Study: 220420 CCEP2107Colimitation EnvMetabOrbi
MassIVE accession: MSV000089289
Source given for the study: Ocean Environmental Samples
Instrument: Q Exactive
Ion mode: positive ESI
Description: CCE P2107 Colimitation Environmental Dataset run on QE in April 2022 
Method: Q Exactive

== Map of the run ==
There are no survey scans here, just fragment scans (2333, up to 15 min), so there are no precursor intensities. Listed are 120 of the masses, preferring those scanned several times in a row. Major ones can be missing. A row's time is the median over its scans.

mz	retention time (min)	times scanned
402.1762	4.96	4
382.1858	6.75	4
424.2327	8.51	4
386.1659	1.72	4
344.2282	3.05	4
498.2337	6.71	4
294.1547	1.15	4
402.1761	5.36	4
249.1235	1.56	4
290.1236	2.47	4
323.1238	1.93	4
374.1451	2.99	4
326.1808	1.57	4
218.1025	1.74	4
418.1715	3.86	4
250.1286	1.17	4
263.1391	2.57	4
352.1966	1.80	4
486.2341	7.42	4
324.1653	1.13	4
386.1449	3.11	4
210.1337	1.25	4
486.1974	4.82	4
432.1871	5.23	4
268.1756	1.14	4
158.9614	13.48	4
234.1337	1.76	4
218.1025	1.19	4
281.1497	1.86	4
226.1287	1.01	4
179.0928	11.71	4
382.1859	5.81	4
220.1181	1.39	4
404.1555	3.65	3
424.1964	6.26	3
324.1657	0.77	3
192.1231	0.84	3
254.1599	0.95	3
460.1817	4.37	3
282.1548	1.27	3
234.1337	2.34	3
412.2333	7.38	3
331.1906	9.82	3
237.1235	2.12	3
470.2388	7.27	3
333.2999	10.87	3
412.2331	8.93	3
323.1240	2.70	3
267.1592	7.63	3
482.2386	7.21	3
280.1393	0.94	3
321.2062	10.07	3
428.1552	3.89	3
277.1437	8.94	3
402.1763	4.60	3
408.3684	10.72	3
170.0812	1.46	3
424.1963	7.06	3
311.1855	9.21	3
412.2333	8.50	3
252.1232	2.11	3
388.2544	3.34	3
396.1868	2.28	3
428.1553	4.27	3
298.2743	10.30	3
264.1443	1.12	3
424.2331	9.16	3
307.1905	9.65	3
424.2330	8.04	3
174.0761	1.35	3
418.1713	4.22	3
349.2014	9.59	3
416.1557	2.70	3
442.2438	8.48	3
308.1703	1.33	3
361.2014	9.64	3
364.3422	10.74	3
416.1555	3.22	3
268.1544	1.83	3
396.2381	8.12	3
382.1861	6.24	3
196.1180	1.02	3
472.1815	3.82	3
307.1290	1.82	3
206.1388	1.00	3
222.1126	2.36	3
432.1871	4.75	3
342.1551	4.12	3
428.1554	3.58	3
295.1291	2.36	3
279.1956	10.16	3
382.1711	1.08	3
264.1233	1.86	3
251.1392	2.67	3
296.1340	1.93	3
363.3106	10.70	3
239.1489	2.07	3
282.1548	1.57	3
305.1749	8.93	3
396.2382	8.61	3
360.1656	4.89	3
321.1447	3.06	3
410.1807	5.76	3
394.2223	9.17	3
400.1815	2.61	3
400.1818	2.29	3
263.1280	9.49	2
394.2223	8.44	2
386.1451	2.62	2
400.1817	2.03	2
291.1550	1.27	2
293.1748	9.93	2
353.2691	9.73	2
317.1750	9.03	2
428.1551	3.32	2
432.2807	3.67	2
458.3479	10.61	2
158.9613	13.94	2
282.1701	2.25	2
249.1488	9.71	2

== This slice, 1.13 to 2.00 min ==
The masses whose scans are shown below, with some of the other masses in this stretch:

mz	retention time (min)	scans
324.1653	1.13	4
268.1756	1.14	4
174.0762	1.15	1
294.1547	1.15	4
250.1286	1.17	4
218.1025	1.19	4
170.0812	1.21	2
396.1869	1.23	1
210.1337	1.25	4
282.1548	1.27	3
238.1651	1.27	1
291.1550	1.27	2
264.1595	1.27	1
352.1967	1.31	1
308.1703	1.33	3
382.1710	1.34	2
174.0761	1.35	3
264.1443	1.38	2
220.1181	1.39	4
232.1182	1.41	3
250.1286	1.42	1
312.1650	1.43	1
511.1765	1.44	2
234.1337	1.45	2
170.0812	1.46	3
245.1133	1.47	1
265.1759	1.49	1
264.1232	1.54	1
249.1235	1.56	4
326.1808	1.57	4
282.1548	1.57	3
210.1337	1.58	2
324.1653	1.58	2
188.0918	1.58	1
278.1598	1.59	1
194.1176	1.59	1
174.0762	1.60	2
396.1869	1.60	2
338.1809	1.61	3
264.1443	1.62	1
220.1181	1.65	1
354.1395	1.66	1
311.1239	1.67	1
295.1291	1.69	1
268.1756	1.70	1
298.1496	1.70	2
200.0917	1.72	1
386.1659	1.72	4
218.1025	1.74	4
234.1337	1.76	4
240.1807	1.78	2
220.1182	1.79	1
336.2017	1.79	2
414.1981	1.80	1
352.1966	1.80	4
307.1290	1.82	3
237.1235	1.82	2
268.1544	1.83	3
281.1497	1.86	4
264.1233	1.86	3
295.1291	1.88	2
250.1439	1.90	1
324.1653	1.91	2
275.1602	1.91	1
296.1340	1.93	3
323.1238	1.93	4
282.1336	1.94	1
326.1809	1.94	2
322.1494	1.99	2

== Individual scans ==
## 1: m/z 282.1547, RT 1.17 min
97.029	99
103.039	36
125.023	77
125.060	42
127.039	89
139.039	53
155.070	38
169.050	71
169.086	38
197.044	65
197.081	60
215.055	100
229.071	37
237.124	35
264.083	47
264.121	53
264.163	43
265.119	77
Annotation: Ion formula probably C11H24NO7+.
Peak assignments:
  m/z 97.029 C5H5O2+
  m/z 103.039 C4H7O3+
  m/z 125.023 C6H5O3+
  m/z 125.060 C7H9O2+
  m/z 127.039 C6H7O3+
  m/z 139.039 C7H7O3+
  m/z 155.070 C8H11O3+
  m/z 169.050 C8H9O4+
  m/z 169.086 C9H13O3+
  m/z 197.081 C10H13O4+

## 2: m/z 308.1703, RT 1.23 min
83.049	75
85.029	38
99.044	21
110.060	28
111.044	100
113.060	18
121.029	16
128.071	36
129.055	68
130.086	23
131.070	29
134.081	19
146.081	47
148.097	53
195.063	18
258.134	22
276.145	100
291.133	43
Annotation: Neutral losses: CH4O to 276.145. Tentative formulas, best first: C13H26NO7+, score 0.73. Assuming C13H26NO7+: peaks explained: 276.145 C12H22NO6+, 258.134 C12H20NO5+, 131.070 C6H11O3+, 129.055 C6H9O3+, 121.029 C7H5O2+, 113.060 C6H9O2+, 111.044 C6H7O2+, 99.044 C5H7O2+, 85.029 C4H5O2+, 83.049 C5H7O+. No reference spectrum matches.

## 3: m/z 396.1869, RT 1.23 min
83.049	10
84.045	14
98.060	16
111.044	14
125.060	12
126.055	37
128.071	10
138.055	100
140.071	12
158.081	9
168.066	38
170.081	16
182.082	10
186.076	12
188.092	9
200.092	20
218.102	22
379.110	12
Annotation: [M+H]+ of C16H29NO10; a weak lead is COC1OC(C)C(OC2OC(CO)C(O)C(OC)C2NC(C)=O)C(O)C1O or something close to it. Likely class: Organooxygen compounds.
Peak assignments:
  m/z 83.049 C5H7O+
  m/z 84.045 C4H6NO+
  m/z 98.060 C5H8NO+
  m/z 111.044 C6H7O2+
  m/z 125.060 C7H9O2+
  m/z 126.055 C6H8NO2+
  m/z 128.071 C6H10NO2+
  m/z 138.055 C7H8NO2+
  m/z 140.071 C7H10NO2+
  m/z 158.081 C7H12NO3+
  m/z 168.066 C8H10NO3+
  m/z 170.081 C8H12NO3+
  m/z 182.082 C9H12NO3+
  m/z 186.076 C8H12NO4+
  m/z 188.092 C8H14NO4+
  m/z 200.092 C9H14NO4+
  m/z 218.102 C9H16NO5+

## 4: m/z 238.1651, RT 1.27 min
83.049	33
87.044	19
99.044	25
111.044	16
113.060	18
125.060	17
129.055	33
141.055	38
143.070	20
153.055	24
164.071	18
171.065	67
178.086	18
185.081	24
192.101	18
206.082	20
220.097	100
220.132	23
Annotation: Ion formula probably C10H24NO5+. Another ion of the same compound would help confirm this.

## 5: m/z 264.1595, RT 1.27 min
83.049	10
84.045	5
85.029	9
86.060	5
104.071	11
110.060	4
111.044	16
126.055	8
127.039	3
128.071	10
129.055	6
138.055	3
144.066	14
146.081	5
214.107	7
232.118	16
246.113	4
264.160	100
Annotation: Composition C15H22NO3+; not identified further.
Peak assignments:
  m/z 83.049 C5H7O+
  m/z 84.045 C4H6NO+
  m/z 85.029 C4H5O2+
  m/z 86.060 C4H8NO+
  m/z 104.071 C4H10NO2+
  m/z 110.060 C6H8NO+
  m/z 111.044 C6H7O2+
  m/z 126.055 C6H8NO2+
  m/z 127.039 C6H7O3+
  m/z 128.071 C6H10NO2+
  m/z 129.055 C6H9O3+
  m/z 138.055 C7H8NO2+
  m/z 144.066 C6H10NO3+
  m/z 146.081 C6H12NO3+
  m/z 264.160 C15H22NO3+ (precursor)

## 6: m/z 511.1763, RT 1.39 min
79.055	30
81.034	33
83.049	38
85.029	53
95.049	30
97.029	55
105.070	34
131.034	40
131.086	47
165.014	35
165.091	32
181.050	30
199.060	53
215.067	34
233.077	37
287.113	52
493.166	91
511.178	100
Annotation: Neutral losses: H2O to 493.166. By mass alone: 165.091 C10H13O2+, 131.086 C10H11+, 131.034 C5H7O4+, 105.070 C8H9+, 97.029 C5H5O2+, 95.049 C6H7O+, 85.029 C4H5O2+, 83.049 C5H7O+, 81.034 C5H5O+, 79.055 C6H7+. Tentative formulas, best first: C19H31N2O14+, score 0.44. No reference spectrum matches.

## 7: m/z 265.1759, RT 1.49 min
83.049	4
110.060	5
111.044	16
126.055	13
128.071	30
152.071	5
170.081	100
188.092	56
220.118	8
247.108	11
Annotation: Likely formula C11H21NO5 ([M+NH4]+, ion C11H25N2O5+).
Peak assignments:
  m/z 83.049 C5H7O+
  m/z 110.060 C6H8NO+
  m/z 111.044 C6H7O2+
  m/z 126.055 C6H8NO2+
  m/z 128.071 C6H10NO2+
  m/z 152.071 C8H10NO2+
  m/z 170.081 C8H12NO3+
  m/z 188.092 C8H14NO4+
  m/z 220.118 C9H18NO5+ loss of C2H7N

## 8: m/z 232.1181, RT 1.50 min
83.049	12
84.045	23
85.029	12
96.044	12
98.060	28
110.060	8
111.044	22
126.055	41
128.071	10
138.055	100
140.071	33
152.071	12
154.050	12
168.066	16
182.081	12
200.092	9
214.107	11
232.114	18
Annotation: Composition C10H18NO5+; not identified further.
Peak assignments:
  m/z 83.049 C5H7O+
  m/z 84.045 C4H6NO+
  m/z 85.029 C4H5O2+
  m/z 96.044 C5H6NO+
  m/z 98.060 C5H8NO+
  m/z 110.060 C6H8NO+
  m/z 111.044 C6H7O2+
  m/z 126.055 C6H8NO2+
  m/z 128.071 C6H10NO2+
  m/z 138.055 C7H8NO2+
  m/z 140.071 C7H10NO2+ loss of C3H8O3
  m/z 152.071 C8H10NO2+
  m/z 154.050 C7H8NO3+
  m/z 168.066 C8H10NO3+
  m/z 182.081 C9H12NO3+
  m/z 200.092 C9H14NO4+ loss of CH4O
  m/z 214.107 C10H16NO4+ loss of H2O

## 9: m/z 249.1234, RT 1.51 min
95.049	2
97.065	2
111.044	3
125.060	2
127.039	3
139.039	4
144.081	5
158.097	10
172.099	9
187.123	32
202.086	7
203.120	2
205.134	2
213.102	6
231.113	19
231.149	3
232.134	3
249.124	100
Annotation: Likely formula C13H16N2O3 ([M+H]+, ion C13H17N2O3+).
Peak assignments:
  m/z 95.049 C6H7O+
  m/z 97.065 C6H9O+
  m/z 111.044 C6H7O2+
  m/z 125.060 C7H9O2+
  m/z 127.039 C6H7O3+
  m/z 139.039 C7H7O3+
  m/z 144.081 C10H10N+
  m/z 158.097 C11H12N+ loss of C2H5NO3
  m/z 172.099 C11H12N2+•
  m/z 187.123 C12H15N2+ loss of CH2O3
  m/z 202.086 C12H12NO2+ loss of CH5NO
  m/z 205.134 C12H17N2O+ loss of CO2
  m/z 213.102 C13H13N2O+ loss of 2 H2O
  m/z 231.113 C13H15N2O2+ loss of H2O
  m/z 249.124 C13H17N2O3+ (precursor)

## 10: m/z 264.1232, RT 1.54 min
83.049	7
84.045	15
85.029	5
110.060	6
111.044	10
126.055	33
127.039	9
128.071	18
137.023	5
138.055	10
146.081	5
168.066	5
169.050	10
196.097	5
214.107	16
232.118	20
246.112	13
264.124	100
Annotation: Composition C14H18NO4+; not identified further.
Peak assignments:
  m/z 83.049 C5H7O+
  m/z 84.045 C4H6NO+
  m/z 85.029 C4H5O2+
  m/z 110.060 C6H8NO+
  m/z 111.044 C6H7O2+
  m/z 126.055 C6H8NO2+
  m/z 127.039 C6H7O3+
  m/z 128.071 C6H10NO2+
  m/z 137.023 C7H5O3+
  m/z 138.055 C7H8NO2+
  m/z 146.081 C6H12NO3+
  m/z 168.066 C8H10NO3+ loss of C6H8O
  m/z 169.050 C8H9O4+ loss of C6H9N
  m/z 196.097 C10H14NO3+ loss of C4H4O
  m/z 214.107 C10H16NO4+ loss of C4H2
  m/z 246.112 C14H16NO3+ loss of H2O
  m/z 264.124 C14H18NO4+ (precursor)

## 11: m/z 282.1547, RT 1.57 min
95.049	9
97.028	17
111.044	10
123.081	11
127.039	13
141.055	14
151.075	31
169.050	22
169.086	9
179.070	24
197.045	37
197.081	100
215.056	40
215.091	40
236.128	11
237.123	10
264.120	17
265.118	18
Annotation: Ion formula probably C11H24NO7+.
Peak assignments:
  m/z 95.049 C6H7O+
  m/z 97.028 C5H5O2+
  m/z 111.044 C6H7O2+
  m/z 123.081 C8H11O+
  m/z 127.039 C6H7O3+
  m/z 141.055 C7H9O3+
  m/z 151.075 C9H11O2+
  m/z 169.050 C8H9O4+
  m/z 169.086 C9H13O3+
  m/z 179.070 C10H11O3+
  m/z 197.081 C10H13O4+
  m/z 215.091 C10H15O5+

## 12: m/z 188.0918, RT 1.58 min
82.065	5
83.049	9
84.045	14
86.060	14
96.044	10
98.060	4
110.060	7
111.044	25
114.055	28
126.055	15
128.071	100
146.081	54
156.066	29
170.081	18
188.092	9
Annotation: Composition C8H14NO4+; not identified further. May be an in-source fragment.
Peak assignments:
  m/z 82.065 C5H8N+
  m/z 83.049 C5H7O+
  m/z 84.045 C4H6NO+
  m/z 86.060 C4H8NO+
  m/z 96.044 C5H6NO+ loss of C3H8O3
  m/z 98.060 C5H8NO+ loss of C3H6O3
  m/z 110.060 C6H8NO+ loss of C2H6O3
  m/z 111.044 C6H7O2+ loss of C2H7NO2
  m/z 114.055 C5H8NO2+ loss of C3H6O2
  m/z 126.055 C6H8NO2+ loss of C2H6O2
  m/z 128.071 C6H10NO2+ loss of C2H4O2
  m/z 146.081 C6H12NO3+ loss of C2H2O
  m/z 156.066 C7H10NO3+ loss of CH4O
  m/z 170.081 C8H12NO3+ loss of H2O
  m/z 188.092 C8H14NO4+ (precursor)

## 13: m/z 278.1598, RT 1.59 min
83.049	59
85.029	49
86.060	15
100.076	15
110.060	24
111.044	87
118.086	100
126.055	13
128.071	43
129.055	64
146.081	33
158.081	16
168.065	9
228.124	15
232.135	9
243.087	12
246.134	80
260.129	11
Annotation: Likely formula C12H23NO6 ([M+H]+, ion C12H24NO6+).
Peak assignments:
  m/z 83.049 C5H7O+
  m/z 85.029 C4H5O2+
  m/z 86.060 C4H8NO+
  m/z 100.076 C5H10NO+
  m/z 110.060 C6H8NO+
  m/z 111.044 C6H7O2+
  m/z 118.086 C5H12NO2+
  m/z 126.055 C6H8NO2+
  m/z 128.071 C6H10NO2+
  m/z 129.055 C6H9O3+
  m/z 146.081 C6H12NO3+
  m/z 158.081 C7H12NO3+
  m/z 228.124 C11H18NO4+
  m/z 246.134 C11H20NO5+ loss of CH4O

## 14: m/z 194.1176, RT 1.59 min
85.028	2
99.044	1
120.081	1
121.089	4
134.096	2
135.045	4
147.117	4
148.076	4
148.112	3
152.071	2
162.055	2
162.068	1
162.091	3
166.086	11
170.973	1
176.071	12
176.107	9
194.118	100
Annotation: Likely formula C11H15NO2 ([M+H]+, ion C11H16NO2+).
Peak assignments:
  m/z 85.028 C4H5O2+
  m/z 99.044 C5H7O2+ loss of C6H9N
  m/z 120.081 C8H10N+ loss of C3H6O2
  m/z 121.089 C8H11N+•
  m/z 134.096 C9H12N+ loss of C2H4O2
  m/z 135.045 C8H7O2+ loss of C3H9N
  m/z 148.076 C9H10NO+ loss of C2H6O
  m/z 148.112 C10H14N+ loss of CH2O2
  m/z 152.071 C8H10NO2+ loss of C3H6
  m/z 162.068 C10H10O2+•
  m/z 162.091 C10H12NO+ loss of CH4O
  m/z 166.086 C9H12NO2+ loss of C2H4
  m/z 176.107 C11H14NO+ loss of H2O
  m/z 194.118 C11H16NO2+ (precursor)

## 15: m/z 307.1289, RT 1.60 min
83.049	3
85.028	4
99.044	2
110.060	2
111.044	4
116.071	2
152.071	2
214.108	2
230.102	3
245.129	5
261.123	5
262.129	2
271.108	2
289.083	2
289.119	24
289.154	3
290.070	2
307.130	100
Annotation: Composition C15H19N2O5+; not identified further.
Peak assignments:
  m/z 83.049 C5H7O+
  m/z 85.028 C4H5O2+
  m/z 99.044 C5H7O2+
  m/z 110.060 C6H8NO+
  m/z 111.044 C6H7O2+
  m/z 116.071 C5H10NO2+
  m/z 152.071 C8H10NO2+
  m/z 214.108 C10H16NO4+ loss of C5H3NO
  m/z 230.102 C10H16NO5+ loss of C5H3N
  m/z 245.129 C14H17N2O2+ loss of CH2O3
  m/z 261.123 C14H17N2O3+ loss of CH2O2
  m/z 271.108 C15H15N2O3+ loss of 2 H2O
  m/z 289.119 C15H17N2O4+ loss of H2O
  m/z 307.130 C15H19N2O5+ (precursor)

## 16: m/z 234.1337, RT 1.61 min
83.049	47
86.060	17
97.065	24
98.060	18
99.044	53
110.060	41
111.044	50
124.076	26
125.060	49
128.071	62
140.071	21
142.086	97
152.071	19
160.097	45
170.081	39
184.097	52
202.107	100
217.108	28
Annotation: [M+H]+ of C10H19NO5; a weak lead is N-(4-hydroxy-2,5-dimethoxy-6-methyloxan-3-yl)acetamide, COC1OC(C)C(OC)C(O)C1NC(C)=O or something close to it. Likely class: Organooxygen compounds.
Peak assignments:
  m/z 83.049 C5H7O+
  m/z 86.060 C4H8NO+
  m/z 97.065 C6H9O+
  m/z 98.060 C5H8NO+
  m/z 99.044 C5H7O2+
  m/z 110.060 C6H8NO+
  m/z 111.044 C6H7O2+
  m/z 124.076 C7H10NO+
  m/z 125.060 C7H9O2+
  m/z 128.071 C6H10NO2+
  m/z 140.071 C7H10NO2+
  m/z 142.086 C7H12NO2+ loss of C3H8O3
  m/z 152.071 C8H10NO2+
  m/z 160.097 C7H14NO3+ loss of C3H6O2
  m/z 170.081 C8H12NO3+
  m/z 184.097 C9H14NO3+
  m/z 202.107 C9H16NO4+ loss of CH4O
  m/z 217.108 C10H17O5+ loss of NH3

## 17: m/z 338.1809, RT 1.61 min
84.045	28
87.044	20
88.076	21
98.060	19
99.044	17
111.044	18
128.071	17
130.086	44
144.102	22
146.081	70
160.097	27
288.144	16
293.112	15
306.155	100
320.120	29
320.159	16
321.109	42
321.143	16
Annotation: Likely formula C14H27NO8 ([M+H]+, ion C14H28NO8+).
Peak assignments:
  m/z 84.045 C4H6NO+
  m/z 87.044 C4H7O2+
  m/z 88.076 C4H10NO+
  m/z 98.060 C5H8NO+
  m/z 99.044 C5H7O2+
  m/z 111.044 C6H7O2+
  m/z 128.071 C6H10NO2+
  m/z 130.086 C6H12NO2+
  m/z 144.102 C7H14NO2+
  m/z 146.081 C6H12NO3+
  m/z 160.097 C7H14NO3+
  m/z 288.144 C13H22NO6+
  m/z 306.155 C13H24NO7+ loss of CH4O

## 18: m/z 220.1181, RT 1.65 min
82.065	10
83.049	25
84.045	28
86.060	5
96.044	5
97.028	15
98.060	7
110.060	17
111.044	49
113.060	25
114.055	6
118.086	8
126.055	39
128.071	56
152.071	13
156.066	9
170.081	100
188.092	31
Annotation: Composition C9H18NO5+; not identified further. Likely class: Organooxygen compounds.
Peak assignments:
  m/z 82.065 C5H8N+
  m/z 83.049 C5H7O+
  m/z 84.045 C4H6NO+
  m/z 86.060 C4H8NO+
  m/z 96.044 C5H6NO+
  m/z 97.028 C5H5O2+
  m/z 98.060 C5H8NO+
  m/z 110.060 C6H8NO+
  m/z 111.044 C6H7O2+
  m/z 113.060 C6H9O2+
  m/z 114.055 C5H8NO2+
  m/z 118.086 C5H12NO2+
  m/z 126.055 C6H8NO2+
  m/z 128.071 C6H10NO2+ loss of C3H8O3
  m/z 152.071 C8H10NO2+
  m/z 156.066 C7H10NO3+
  m/z 170.081 C8H12NO3+
  m/z 188.092 C8H14NO4+ loss of CH4O

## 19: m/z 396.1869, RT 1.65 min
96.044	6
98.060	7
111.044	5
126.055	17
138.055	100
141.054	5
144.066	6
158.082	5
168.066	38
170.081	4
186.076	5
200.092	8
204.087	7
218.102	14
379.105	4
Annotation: [M+H]+ of C16H29NO10; a weak lead is COC1OC(C)C(OC2OC(CO)C(O)C(OC)C2NC(C)=O)C(O)C1O or something close to it. Likely class: Organooxygen compounds.
Peak assignments:
  m/z 96.044 C5H6NO+
  m/z 98.060 C5H8NO+
  m/z 111.044 C6H7O2+
  m/z 126.055 C6H8NO2+
  m/z 138.055 C7H8NO2+
  m/z 141.054 C7H9O3+
  m/z 144.066 C6H10NO3+
  m/z 158.082 C7H12NO3+
  m/z 168.066 C8H10NO3+
  m/z 170.081 C8H12NO3+
  m/z 186.076 C8H12NO4+
  m/z 200.092 C9H14NO4+
  m/z 204.087 C8H14NO5+
  m/z 218.102 C9H16NO5+

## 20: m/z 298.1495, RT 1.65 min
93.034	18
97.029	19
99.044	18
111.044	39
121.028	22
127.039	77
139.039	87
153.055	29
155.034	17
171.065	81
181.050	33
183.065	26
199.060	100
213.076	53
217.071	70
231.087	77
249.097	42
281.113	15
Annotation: Likely formula C11H20O8 ([M+NH4]+, ion C11H24NO8+).
Peak assignments:
  m/z 93.034 C6H5O+
  m/z 97.029 C5H5O2+
  m/z 99.044 C5H7O2+
  m/z 111.044 C6H7O2+
  m/z 121.028 C7H5O2+
  m/z 127.039 C6H7O3+
  m/z 139.039 C7H7O3+
  m/z 153.055 C8H9O3+
  m/z 155.034 C7H7O4+
  m/z 171.065 C8H11O4+
  m/z 181.050 C9H9O4+
  m/z 183.065 C9H11O4+
  m/z 199.060 C9H11O5+
  m/z 213.076 C10H13O5+
  m/z 217.071 C9H13O6+
  m/z 231.087 C10H15O6+
  m/z 249.097 C10H17O7+

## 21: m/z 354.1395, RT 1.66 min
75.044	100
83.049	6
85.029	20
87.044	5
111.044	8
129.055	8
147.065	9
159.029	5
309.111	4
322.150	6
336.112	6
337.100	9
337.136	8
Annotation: Likely formula C13H20O10 ([M+NH4]+, ion C13H24NO10+).
Peak assignments:
  m/z 75.044 C3H7O2+
  m/z 83.049 C5H7O+
  m/z 85.029 C4H5O2+
  m/z 87.044 C4H7O2+
  m/z 111.044 C6H7O2+
  m/z 129.055 C6H9O3+
  m/z 147.065 C6H11O4+
  m/z 159.029 C6H7O5+

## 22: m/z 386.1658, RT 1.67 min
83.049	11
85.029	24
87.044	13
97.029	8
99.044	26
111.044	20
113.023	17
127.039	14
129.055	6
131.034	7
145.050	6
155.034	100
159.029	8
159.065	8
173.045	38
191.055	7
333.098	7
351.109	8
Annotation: Likely formula C14H24O11 ([M+NH4]+, ion C14H28NO11+). Likely class: Organooxygen compounds.
Peak assignments:
  m/z 83.049 C5H7O+
  m/z 85.029 C4H5O2+
  m/z 87.044 C4H7O2+
  m/z 97.029 C5H5O2+
  m/z 99.044 C5H7O2+
  m/z 111.044 C6H7O2+
  m/z 113.023 C5H5O3+
  m/z 127.039 C6H7O3+
  m/z 129.055 C6H9O3+
  m/z 131.034 C5H7O4+
  m/z 145.050 C6H9O4+
  m/z 155.034 C7H7O4+
  m/z 159.029 C6H7O5+
  m/z 159.065 C7H11O4+
  m/z 173.045 C7H9O5+
  m/z 191.055 C7H11O6+

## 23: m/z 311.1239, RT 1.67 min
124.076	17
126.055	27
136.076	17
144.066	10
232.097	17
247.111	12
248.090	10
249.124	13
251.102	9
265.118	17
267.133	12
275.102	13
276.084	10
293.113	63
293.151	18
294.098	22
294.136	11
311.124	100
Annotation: Likely formula C14H18N2O6 ([M+H]+, ion C14H19N2O6+). Likely class: Carboxylic acids and derivatives.
Peak assignments:
  m/z 124.076 C7H10NO+
  m/z 126.055 C6H8NO2+
  m/z 136.076 C8H10NO+
  m/z 144.066 C6H10NO3+
  m/z 232.097 C13H14NO3+ loss of CH5NO3
  m/z 249.124 C13H17N2O3+ loss of CH2O3
  m/z 251.102 C12H15N2O4+ loss of C2H4O2
  m/z 265.118 C13H17N2O4+ loss of CH2O2
  m/z 267.133 C13H19N2O4+ loss of CO2
  m/z 275.102 C14H15N2O4+ loss of 2 H2O
  m/z 293.113 C14H17N2O5+ loss of H2O
  m/z 294.098 C14H16NO6+ loss of NH3
  m/z 311.124 C14H19N2O6+ (precursor)

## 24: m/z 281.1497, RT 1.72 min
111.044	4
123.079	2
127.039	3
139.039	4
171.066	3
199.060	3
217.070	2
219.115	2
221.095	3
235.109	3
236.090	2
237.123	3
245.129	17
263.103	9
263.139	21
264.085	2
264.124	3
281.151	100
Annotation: Composition C14H21N2O4+; not identified further.
Peak assignments:
  m/z 111.044 C6H7O2+
  m/z 127.039 C6H7O3+
  m/z 139.039 C7H7O3+
  m/z 171.066 C8H11O4+
  m/z 237.123 C12H17N2O3+ loss of C2H4O
  m/z 245.129 C14H17N2O2+ loss of 2 H2O
  m/z 263.139 C14H19N2O3+ loss of H2O
  m/z 264.124 C14H18NO4+ loss of NH3
  m/z 281.151 C14H21N2O4+ (precursor)

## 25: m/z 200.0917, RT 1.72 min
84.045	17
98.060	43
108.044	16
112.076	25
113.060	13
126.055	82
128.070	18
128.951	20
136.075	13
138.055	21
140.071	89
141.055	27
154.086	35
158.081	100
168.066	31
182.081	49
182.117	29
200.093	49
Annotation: Composition C9H14NO4+; not identified further.
Peak assignments:
  m/z 84.045 C4H6NO+
  m/z 98.060 C5H8NO+
  m/z 108.044 C6H6NO+ loss of C3H8O3
  m/z 112.076 C6H10NO+ loss of C3H4O3
  m/z 113.060 C6H9O2+ loss of C3H5NO2
  m/z 126.055 C6H8NO2+ loss of C3H6O2
  m/z 128.070 C6H10NO2+ loss of C3H4O2
  m/z 136.075 C8H10NO+ loss of CH2O2 + H2O
  m/z 138.055 C7H8NO2+ loss of C2H6O2
  m/z 140.071 C7H10NO2+ loss of C2H4O2
  m/z 141.055 C7H9O3+ loss of C2H5NO
  m/z 154.086 C8H12NO2+ loss of CH2O2
  m/z 158.081 C7H12NO3+ loss of C2H2O
  m/z 168.066 C8H10NO3+ loss of CH4O
  m/z 182.081 C9H12NO3+ loss of H2O
  m/z 200.093 C9H14NO4+ (precursor)

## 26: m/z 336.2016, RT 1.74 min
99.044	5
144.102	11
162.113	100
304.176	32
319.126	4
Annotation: Likely formula C15H29NO7 ([M+H]+, ion C15H30NO7+).
Peak assignments:
  m/z 99.044 C5H7O2+
  m/z 144.102 C7H14NO2+
  m/z 162.113 C7H16NO3+
  m/z 304.176 C14H26NO6+ loss of CH4O

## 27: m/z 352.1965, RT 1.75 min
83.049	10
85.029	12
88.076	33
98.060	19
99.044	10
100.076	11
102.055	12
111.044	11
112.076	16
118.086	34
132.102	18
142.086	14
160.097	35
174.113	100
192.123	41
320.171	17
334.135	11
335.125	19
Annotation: Likely formula C15H29NO8 ([M+H]+, ion C15H30NO8+).
Peak assignments:
  m/z 83.049 C5H7O+
  m/z 85.029 C4H5O2+
  m/z 88.076 C4H10NO+
  m/z 98.060 C5H8NO+
  m/z 99.044 C5H7O2+
  m/z 100.076 C5H10NO+
  m/z 102.055 C4H8NO2+
  m/z 111.044 C6H7O2+
  m/z 112.076 C6H10NO+
  m/z 118.086 C5H12NO2+
  m/z 132.102 C6H14NO2+
  m/z 142.086 C7H12NO2+
  m/z 160.097 C7H14NO3+
  m/z 174.113 C8H16NO3+
  m/z 192.123 C8H18NO4+
  m/z 320.171 C14H26NO7+ loss of CH4O

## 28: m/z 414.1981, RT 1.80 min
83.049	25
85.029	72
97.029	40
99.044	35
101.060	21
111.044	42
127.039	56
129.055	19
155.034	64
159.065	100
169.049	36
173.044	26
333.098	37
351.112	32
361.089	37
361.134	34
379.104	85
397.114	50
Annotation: Likely formula C16H28O11 ([M+NH4]+, ion C16H32NO11+).
Peak assignments:
  m/z 83.049 C5H7O+
  m/z 85.029 C4H5O2+
  m/z 97.029 C5H5O2+
  m/z 99.044 C5H7O2+
  m/z 101.060 C5H9O2+
  m/z 111.044 C6H7O2+
  m/z 127.039 C6H7O3+
  m/z 129.055 C6H9O3+
  m/z 155.034 C7H7O4+
  m/z 159.065 C7H11O4+
  m/z 169.049 C8H9O4+
  m/z 173.044 C7H9O5+

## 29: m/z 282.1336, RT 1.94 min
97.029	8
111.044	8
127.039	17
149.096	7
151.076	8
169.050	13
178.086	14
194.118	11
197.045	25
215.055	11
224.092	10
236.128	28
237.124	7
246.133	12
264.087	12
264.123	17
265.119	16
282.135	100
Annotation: [M+H]+ of C14H19NO5; a weak lead is CC(=O)CC(C)NC(Cc1ccc(O)c(O)c1)C(=O)O or something close to it.
Peak assignments:
  m/z 97.029 C5H5O2+
  m/z 111.044 C6H7O2+
  m/z 127.039 C6H7O3+
  m/z 149.096 C10H13O+
  m/z 151.076 C9H11O2+
  m/z 169.050 C8H9O4+
  m/z 178.086 C10H12NO2+
  m/z 194.118 C11H16NO2+ loss of C3H4O3
  m/z 197.045 C9H9O5+ loss of C5H11N
  m/z 224.092 C11H14NO4+ loss of C3H6O
  m/z 236.128 C13H18NO3+ loss of CH2O2
  m/z 264.123 C14H18NO4+ loss of H2O
  m/z 282.135 C14H20NO5+ (precursor)

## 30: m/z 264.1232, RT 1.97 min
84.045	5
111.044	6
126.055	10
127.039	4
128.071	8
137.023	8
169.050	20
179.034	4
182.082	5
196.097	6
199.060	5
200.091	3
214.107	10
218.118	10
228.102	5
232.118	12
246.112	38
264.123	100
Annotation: Appears at about the same time as scan 29, and the two masses fit one molecule, C14H19NO5, as [M+H]+ there and [M+H-H2O]+ here. That would make the ion C14H18NO4+.
Peak assignments:
  m/z 84.045 C4H6NO+
  m/z 111.044 C6H7O2+
  m/z 126.055 C6H8NO2+
  m/z 127.039 C6H7O3+
  m/z 128.071 C6H10NO2+
  m/z 137.023 C7H5O3+
  m/z 169.050 C8H9O4+ loss of C6H9N
  m/z 179.034 C9H7O4+ loss of C5H11N
  m/z 182.082 C9H12NO3+ loss of C5H6O
  m/z 196.097 C10H14NO3+ loss of C4H4O
  m/z 200.091 C9H14NO4+ loss of C5H4
  m/z 214.107 C10H16NO4+ loss of C4H2
  m/z 218.118 C13H16NO2+ loss of CH2O2
  m/z 228.102 C14H14NO2+ loss of 2 H2O
  m/z 246.112 C14H16NO3+ loss of H2O
  m/z 264.123 C14H18NO4+ (precursor)

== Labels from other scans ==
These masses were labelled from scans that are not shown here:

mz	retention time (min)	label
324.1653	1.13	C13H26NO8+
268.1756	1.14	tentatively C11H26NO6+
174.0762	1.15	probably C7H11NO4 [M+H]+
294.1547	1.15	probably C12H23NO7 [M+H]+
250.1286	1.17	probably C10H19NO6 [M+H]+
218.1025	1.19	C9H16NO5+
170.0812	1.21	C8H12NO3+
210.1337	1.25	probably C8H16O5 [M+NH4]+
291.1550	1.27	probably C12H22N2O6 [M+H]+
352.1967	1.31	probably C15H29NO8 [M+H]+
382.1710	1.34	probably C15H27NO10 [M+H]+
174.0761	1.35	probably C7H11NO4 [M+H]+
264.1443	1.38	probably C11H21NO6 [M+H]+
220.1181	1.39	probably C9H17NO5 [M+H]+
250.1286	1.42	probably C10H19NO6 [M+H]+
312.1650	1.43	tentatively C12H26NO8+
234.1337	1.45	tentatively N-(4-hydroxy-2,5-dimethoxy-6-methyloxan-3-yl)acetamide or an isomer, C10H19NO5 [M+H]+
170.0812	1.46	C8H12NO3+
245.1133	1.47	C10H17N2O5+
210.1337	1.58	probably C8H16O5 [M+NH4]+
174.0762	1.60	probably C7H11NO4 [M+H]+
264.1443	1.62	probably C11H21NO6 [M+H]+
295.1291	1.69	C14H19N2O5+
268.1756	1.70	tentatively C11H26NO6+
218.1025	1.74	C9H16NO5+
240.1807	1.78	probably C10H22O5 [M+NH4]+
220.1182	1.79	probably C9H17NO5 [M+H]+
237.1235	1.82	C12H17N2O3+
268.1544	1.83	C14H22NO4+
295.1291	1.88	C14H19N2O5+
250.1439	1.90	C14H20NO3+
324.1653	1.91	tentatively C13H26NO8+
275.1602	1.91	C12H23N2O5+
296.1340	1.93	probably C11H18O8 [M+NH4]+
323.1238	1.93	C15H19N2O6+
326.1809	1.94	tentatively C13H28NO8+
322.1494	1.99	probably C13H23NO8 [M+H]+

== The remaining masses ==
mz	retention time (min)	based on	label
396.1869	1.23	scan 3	tentatively COC1OC(C)C(OC2OC(CO)C(O)C(OC)C2NC(C)=O)C(O)C1O or an isomer, C16H29NO10 [M+H]+
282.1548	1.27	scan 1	tentatively C11H24NO7+
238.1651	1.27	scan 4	tentatively C10H24NO5+
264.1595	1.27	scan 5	C15H22NO3+
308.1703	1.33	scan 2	unknown
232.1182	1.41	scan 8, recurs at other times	C10H18NO5+ (perhaps background, or a peak's tail)
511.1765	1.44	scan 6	unknown
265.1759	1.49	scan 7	probably C11H21NO5 [M+NH4]+
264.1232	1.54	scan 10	C14H18NO4+
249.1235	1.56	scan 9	probably C13H16N2O3 [M+H]+
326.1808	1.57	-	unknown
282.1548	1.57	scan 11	tentatively C11H24NO7+
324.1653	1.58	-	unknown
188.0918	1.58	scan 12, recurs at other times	C8H14NO4+ (perhaps background, or a peak's tail)
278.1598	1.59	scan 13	probably C12H23NO6 [M+H]+
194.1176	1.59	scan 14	probably C11H15NO2 [M+H]+
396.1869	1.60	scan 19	tentatively COC1OC(C)C(OC2OC(CO)C(O)C(OC)C2NC(C)=O)C(O)C1O or an isomer, C16H29NO10 [M+H]+
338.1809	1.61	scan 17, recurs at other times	probably C14H27NO8 [M+H]+ (perhaps background, or a peak's tail)
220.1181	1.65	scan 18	C9H18NO5+
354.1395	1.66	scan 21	probably C13H20O10 [M+NH4]+
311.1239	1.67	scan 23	probably C14H18N2O6 [M+H]+
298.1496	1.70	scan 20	probably C11H20O8 [M+NH4]+
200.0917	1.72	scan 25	C9H14NO4+
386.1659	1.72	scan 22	probably C14H24O11 [M+NH4]+
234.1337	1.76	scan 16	tentatively N-(4-hydroxy-2,5-dimethoxy-6-methyloxan-3-yl)acetamide or an isomer, C10H19NO5 [M+H]+
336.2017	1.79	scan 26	probably C15H29NO7 [M+H]+
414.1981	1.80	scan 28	probably C16H28O11 [M+NH4]+
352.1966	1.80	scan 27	probably C15H29NO8 [M+H]+
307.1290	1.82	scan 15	C15H19N2O5+
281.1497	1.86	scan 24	C14H21N2O4+
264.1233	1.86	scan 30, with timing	probably [M+H-H2O]+ of the molecule that gives 282.1336 (tentatively CC(=O)CC(C)NC(Cc1ccc(O)c(O)c1)C(=O)O or an isomer)
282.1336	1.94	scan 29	tentatively CC(=O)CC(C)NC(Cc1ccc(O)c(O)c1)C(=O)O or an isomer, C14H19NO5 [M+H]+

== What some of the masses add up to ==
- At 1.94 min, 2 masses probably come from one molecule, tentatively CC(=O)CC(C)NC(Cc1ccc(O)c(O)c1)C(=O)O or an isomer (C14H19NO5): 282.1336 [M+H]+ and 264.1233 [M+H-H2O]+.